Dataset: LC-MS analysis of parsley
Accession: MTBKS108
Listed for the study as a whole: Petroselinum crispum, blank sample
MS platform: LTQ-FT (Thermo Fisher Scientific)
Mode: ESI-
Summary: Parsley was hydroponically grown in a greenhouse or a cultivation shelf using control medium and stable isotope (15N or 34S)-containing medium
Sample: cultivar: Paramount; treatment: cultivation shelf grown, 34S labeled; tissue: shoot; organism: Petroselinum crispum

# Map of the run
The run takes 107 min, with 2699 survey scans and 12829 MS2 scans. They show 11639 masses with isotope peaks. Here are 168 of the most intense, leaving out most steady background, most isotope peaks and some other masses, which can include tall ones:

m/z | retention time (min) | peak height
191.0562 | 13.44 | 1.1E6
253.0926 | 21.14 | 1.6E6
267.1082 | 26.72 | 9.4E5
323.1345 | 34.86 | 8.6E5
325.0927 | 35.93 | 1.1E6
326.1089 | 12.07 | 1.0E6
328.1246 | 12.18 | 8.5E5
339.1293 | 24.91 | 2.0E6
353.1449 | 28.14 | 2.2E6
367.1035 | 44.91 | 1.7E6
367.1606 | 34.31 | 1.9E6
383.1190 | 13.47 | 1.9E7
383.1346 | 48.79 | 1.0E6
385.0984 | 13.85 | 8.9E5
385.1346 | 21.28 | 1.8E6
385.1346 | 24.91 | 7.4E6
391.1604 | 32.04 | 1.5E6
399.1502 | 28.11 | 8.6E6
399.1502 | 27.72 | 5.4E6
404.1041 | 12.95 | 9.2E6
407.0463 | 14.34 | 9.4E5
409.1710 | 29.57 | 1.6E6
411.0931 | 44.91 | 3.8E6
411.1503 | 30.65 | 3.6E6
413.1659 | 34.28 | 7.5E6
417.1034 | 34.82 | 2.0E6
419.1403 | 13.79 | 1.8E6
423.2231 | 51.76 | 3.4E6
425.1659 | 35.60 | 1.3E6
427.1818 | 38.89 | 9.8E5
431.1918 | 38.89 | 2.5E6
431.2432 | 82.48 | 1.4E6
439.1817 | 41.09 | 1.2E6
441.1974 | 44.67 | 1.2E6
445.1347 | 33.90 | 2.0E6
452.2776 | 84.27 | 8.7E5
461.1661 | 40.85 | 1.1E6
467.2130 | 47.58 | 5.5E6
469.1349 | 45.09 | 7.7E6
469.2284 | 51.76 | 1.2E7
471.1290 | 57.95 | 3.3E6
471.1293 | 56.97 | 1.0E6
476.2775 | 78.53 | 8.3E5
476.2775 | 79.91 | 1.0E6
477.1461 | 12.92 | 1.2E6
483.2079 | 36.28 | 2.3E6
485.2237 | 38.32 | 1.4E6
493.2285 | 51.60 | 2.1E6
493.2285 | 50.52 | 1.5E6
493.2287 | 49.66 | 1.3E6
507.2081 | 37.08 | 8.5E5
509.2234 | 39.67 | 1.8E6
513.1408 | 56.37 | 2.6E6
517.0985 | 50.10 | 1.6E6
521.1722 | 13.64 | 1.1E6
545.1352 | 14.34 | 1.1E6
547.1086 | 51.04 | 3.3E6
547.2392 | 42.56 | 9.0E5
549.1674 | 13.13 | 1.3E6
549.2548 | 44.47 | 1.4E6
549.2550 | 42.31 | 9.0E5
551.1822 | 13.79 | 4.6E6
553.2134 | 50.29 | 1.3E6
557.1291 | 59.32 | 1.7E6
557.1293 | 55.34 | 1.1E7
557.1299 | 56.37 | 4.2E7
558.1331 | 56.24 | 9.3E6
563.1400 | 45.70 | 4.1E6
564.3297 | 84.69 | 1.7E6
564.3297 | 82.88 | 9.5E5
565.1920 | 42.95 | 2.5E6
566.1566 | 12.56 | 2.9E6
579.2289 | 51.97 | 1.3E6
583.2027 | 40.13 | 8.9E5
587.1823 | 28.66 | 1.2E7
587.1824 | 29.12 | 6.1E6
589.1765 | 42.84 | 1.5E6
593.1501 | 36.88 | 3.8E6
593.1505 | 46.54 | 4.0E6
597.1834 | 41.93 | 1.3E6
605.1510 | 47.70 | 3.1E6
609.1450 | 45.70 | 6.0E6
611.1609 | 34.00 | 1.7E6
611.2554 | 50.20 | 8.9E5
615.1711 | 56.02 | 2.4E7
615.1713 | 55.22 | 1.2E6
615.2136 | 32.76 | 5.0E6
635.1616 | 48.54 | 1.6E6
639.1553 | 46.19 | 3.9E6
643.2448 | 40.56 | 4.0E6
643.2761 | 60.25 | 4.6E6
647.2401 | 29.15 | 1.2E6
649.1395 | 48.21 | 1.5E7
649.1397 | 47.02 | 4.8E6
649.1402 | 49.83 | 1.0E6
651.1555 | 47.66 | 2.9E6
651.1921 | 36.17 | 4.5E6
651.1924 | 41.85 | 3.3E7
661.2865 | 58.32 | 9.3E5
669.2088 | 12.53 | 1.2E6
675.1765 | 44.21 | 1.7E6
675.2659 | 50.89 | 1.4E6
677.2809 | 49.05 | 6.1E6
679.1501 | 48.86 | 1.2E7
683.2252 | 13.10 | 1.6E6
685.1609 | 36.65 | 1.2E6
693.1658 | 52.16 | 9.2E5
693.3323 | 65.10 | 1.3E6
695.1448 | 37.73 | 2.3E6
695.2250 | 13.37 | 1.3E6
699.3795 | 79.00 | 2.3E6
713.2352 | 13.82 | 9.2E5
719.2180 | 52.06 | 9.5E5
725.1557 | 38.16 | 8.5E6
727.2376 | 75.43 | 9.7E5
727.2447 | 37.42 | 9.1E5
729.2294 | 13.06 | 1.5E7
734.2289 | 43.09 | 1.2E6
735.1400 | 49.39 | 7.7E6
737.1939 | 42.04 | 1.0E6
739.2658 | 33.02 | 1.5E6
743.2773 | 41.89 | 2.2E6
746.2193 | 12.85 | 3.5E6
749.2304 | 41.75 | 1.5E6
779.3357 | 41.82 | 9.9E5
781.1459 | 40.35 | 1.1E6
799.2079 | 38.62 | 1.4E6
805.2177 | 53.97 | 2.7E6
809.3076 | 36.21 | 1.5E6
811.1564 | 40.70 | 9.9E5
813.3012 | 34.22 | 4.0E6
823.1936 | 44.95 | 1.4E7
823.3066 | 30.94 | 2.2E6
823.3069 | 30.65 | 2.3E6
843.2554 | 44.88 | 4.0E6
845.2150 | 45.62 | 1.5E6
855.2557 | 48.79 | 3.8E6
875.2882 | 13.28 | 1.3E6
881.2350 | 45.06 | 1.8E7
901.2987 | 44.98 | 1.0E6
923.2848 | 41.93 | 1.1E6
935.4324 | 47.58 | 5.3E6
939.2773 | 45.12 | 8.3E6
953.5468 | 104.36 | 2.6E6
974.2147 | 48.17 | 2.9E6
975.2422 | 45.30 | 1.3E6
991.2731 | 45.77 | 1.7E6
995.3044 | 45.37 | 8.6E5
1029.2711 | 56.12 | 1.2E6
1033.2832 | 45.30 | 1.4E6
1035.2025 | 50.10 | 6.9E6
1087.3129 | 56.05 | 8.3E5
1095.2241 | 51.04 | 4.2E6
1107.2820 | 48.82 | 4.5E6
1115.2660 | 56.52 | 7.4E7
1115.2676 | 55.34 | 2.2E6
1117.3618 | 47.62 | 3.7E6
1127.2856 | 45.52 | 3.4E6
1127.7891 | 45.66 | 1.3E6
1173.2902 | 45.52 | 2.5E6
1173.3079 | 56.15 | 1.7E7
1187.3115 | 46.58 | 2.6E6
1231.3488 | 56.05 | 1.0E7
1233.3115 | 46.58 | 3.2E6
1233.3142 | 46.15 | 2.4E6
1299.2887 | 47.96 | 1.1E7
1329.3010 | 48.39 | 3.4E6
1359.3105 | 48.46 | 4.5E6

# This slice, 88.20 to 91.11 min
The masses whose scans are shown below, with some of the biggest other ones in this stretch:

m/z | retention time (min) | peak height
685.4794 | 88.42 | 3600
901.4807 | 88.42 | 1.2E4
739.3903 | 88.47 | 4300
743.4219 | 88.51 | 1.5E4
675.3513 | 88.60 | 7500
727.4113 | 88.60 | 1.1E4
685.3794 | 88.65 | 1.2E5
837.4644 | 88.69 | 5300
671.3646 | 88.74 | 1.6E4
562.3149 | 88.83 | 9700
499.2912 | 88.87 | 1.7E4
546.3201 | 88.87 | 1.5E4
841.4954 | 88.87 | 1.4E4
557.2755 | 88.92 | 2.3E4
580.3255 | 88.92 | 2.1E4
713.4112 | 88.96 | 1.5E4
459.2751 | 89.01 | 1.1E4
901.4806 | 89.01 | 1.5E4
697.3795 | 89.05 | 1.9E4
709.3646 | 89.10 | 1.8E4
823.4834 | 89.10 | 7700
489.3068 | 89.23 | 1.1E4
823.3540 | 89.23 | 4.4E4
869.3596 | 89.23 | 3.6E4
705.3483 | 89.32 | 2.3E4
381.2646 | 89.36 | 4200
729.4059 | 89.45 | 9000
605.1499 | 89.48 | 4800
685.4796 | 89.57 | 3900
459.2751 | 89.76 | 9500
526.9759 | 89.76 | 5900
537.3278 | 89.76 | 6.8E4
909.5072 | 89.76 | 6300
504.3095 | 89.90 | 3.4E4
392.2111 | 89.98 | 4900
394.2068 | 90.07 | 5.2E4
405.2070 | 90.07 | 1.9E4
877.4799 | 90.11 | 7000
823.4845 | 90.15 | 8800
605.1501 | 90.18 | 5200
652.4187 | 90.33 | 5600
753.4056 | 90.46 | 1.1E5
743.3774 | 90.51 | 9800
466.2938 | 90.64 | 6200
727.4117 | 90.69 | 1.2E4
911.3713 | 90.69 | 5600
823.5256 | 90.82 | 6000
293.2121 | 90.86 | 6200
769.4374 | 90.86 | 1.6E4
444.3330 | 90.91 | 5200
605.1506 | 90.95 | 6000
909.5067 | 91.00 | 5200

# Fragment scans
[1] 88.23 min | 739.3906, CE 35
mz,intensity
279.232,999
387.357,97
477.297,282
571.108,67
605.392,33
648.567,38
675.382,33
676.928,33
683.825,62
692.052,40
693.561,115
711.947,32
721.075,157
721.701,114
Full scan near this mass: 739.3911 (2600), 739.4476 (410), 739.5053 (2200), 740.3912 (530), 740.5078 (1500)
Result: Best ion formula, uncertain: C38H59O14-. This scan alone may not settle the call. Confidence 0.77. The spectrum may be mixed.
Peaks:
  279.232 = C18H31O2-

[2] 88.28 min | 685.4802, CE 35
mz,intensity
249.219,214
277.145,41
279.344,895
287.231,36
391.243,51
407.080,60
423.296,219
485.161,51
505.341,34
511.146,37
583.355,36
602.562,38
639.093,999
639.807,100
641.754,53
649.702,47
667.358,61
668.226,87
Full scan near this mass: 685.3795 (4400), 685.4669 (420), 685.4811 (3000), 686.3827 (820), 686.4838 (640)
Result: Best ion formula, uncertain: C38H70O8P-. This scan alone may not settle the call. Much of the strong signal is not assigned to this ion. The spectrum may be mixed.

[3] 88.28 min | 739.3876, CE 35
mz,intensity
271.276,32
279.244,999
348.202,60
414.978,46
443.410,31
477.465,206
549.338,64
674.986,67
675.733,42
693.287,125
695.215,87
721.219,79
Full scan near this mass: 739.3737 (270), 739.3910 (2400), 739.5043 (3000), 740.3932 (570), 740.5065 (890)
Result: Best ion formula, uncertain: C38H59O14-. This scan alone may not settle the call. Much of the strong signal is not assigned to this ion. The spectrum may be mixed.

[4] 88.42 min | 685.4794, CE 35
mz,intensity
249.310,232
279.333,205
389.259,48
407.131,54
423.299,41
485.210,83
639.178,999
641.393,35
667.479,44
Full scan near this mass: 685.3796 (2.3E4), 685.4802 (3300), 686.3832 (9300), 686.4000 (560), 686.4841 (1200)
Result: The ion is C38H70O8P-. This scan alone may not settle the call. Much of the strong signal is not assigned to this ion. The spectrum may be mixed.

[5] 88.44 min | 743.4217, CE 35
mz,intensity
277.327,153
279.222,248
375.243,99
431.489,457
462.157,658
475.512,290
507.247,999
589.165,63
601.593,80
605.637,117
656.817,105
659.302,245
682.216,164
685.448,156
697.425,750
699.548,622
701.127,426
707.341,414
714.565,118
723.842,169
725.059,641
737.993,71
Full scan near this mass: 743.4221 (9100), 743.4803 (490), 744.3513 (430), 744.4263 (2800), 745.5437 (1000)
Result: Best ion formula, uncertain: C38H63O14-. Much of the strong signal is not assigned to this ion.

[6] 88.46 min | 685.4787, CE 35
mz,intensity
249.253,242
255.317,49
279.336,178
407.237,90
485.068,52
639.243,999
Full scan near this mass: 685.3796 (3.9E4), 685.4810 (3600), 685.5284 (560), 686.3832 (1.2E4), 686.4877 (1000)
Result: Best ion formula, uncertain: C38H70O8P-. This scan alone may not settle the call. Much of the strong signal is not assigned to this ion. The spectrum may be mixed.

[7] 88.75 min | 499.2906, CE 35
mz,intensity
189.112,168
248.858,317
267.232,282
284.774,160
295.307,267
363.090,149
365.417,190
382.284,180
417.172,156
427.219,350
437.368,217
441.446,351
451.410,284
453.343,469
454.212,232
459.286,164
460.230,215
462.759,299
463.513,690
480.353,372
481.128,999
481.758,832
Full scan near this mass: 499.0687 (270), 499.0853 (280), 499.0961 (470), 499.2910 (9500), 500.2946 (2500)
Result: Best ion formula, uncertain: C26H43O9-. Much of the strong signal is not assigned to this ion.

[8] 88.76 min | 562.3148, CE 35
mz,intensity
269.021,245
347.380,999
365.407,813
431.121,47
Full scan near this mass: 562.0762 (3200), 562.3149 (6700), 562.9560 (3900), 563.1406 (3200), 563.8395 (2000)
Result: Best ion formula, uncertain: C27H49NO9P-. Much of the strong signal is not assigned to this ion. The spectrum may be mixed.

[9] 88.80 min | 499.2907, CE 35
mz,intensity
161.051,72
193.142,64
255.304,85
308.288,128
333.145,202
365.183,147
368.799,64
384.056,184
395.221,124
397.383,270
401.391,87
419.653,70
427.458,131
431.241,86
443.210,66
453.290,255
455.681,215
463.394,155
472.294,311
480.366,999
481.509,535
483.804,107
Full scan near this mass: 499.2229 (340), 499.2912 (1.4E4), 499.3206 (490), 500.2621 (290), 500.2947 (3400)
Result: Best ion formula, uncertain: C26H43O9-. Much of the strong signal is not assigned to this ion.

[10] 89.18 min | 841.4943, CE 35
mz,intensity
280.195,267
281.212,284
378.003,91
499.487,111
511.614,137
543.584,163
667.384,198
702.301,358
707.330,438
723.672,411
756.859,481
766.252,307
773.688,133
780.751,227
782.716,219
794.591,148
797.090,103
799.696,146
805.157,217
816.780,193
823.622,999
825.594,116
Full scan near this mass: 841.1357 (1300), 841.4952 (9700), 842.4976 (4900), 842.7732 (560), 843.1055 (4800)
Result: Best ion formula, uncertain: C44H73O15-. Much of the strong signal is not assigned to this ion.

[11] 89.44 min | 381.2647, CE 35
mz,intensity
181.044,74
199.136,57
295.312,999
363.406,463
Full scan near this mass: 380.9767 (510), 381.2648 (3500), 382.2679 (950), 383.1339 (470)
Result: Best ion formula, uncertain: C22H37O5-. This scan alone may not settle the call. Much of the strong signal is not assigned to this ion.

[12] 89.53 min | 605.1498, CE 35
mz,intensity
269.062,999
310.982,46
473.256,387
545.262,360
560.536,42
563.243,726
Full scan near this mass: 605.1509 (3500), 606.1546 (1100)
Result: Best ion formula, uncertain: C28H29O15-. Much of the strong signal is not assigned to this ion.

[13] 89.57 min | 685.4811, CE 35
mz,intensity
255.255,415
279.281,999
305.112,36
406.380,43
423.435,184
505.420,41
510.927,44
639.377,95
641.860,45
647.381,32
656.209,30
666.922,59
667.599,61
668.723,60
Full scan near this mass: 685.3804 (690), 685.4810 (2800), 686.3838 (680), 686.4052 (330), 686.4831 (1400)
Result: Best ion formula, uncertain: C38H70O8P-. This scan alone may not settle the call. Much of the strong signal is not assigned to this ion.

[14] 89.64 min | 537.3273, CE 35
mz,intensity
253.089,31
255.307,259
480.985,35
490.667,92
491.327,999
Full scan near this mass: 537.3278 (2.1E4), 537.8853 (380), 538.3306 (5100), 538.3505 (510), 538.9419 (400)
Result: Best ion formula, uncertain: C26H49O11-.

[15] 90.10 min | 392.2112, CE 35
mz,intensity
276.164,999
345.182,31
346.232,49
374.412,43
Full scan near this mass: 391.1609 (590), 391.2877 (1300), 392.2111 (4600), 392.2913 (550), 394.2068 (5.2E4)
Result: Candidate ion formulas, none certain: C20H31N3O3P- 0.14.

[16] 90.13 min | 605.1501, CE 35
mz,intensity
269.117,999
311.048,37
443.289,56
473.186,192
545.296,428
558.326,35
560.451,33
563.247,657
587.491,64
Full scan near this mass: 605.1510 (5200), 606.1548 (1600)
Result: Best ion formula, uncertain: C28H29O15-. This scan alone may not settle the call.

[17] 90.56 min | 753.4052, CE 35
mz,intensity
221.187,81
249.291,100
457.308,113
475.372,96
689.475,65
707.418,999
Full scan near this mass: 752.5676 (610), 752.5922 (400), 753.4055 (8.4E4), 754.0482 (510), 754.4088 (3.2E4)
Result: Candidate ion formulas, none certain: C33H62N4O13P- 0.26.

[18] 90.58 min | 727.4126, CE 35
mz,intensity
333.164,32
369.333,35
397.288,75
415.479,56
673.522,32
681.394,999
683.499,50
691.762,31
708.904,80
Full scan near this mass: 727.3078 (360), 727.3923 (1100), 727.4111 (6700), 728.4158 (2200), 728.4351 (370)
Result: Candidate ion formulas, none certain: C47H55N2O5- 0.10.

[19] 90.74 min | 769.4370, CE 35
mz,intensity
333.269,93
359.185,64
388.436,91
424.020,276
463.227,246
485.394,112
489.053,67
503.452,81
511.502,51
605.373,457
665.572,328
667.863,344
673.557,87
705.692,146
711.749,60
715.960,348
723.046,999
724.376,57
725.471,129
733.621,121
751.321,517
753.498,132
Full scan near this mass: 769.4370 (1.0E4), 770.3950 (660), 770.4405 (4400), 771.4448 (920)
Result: Best ion formula, uncertain: C40H65O14-. Much of the strong signal is not assigned to this ion.

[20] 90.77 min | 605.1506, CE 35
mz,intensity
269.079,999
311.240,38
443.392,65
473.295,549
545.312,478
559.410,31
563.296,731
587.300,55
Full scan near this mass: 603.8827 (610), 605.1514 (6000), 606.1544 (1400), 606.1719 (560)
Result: The ion is C28H29O15-. This scan alone may not settle the call. Much of the strong signal is not assigned to this ion.

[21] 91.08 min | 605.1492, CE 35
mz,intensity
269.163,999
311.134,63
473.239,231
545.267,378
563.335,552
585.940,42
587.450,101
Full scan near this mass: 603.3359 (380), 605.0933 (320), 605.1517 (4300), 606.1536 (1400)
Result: The ion is C28H29O15-. This scan alone may not settle the call. Much of the strong signal is not assigned to this ion.

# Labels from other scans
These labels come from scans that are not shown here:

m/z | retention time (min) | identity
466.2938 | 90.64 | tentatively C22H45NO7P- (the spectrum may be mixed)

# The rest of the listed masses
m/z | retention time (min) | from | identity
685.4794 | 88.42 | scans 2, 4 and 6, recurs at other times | tentatively C38H70O8P- (the spectrum may be mixed) (perhaps background, or a peak's tail)
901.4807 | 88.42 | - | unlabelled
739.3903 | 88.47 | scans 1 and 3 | tentatively C38H59O14- (the spectrum may be mixed)
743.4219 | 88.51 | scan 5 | tentatively C38H63O14- (the spectrum may be mixed)
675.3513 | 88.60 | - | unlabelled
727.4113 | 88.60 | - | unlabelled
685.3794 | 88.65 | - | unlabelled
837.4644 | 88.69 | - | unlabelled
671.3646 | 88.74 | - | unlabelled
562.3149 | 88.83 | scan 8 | tentatively C27H49NO9P- (the spectrum may be mixed)
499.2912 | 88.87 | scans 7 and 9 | tentatively C26H43O9- (the spectrum may be mixed)
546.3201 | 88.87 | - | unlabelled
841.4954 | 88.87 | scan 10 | tentatively C44H73O15- (the spectrum may be mixed)
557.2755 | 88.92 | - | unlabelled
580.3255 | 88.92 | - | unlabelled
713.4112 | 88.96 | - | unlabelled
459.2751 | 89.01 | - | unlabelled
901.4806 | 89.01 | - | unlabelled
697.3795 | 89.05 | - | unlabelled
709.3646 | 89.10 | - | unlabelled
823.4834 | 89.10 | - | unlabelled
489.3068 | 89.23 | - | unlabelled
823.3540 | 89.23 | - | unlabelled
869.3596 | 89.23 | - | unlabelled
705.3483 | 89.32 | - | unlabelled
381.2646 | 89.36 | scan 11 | tentatively C22H37O5- (the spectrum may be mixed)
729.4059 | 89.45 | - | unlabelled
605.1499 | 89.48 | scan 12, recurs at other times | tentatively C28H29O15- (the spectrum may be mixed) (perhaps background, or a peak's tail)
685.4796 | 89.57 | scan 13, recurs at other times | tentatively C38H70O8P- (the spectrum may be mixed) (perhaps background, or a peak's tail)
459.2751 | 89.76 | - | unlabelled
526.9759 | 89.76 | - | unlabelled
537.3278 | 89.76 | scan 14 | tentatively C26H49O11-
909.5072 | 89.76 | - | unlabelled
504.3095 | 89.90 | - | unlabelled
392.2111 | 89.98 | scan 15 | unlabelled
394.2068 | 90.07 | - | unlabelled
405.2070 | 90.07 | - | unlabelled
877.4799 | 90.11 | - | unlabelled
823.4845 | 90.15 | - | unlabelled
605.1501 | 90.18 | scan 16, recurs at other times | tentatively C28H29O15- (perhaps background, or a peak's tail)
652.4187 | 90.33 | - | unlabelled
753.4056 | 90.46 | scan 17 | unlabelled
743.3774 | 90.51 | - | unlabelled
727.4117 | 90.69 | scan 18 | unlabelled
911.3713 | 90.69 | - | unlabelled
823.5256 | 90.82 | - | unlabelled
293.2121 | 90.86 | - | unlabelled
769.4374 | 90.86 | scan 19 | tentatively C40H65O14- (the spectrum may be mixed)
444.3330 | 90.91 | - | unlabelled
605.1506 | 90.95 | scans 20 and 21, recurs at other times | probably C28H29O15- (the spectrum may be mixed) (perhaps background, or a peak's tail)
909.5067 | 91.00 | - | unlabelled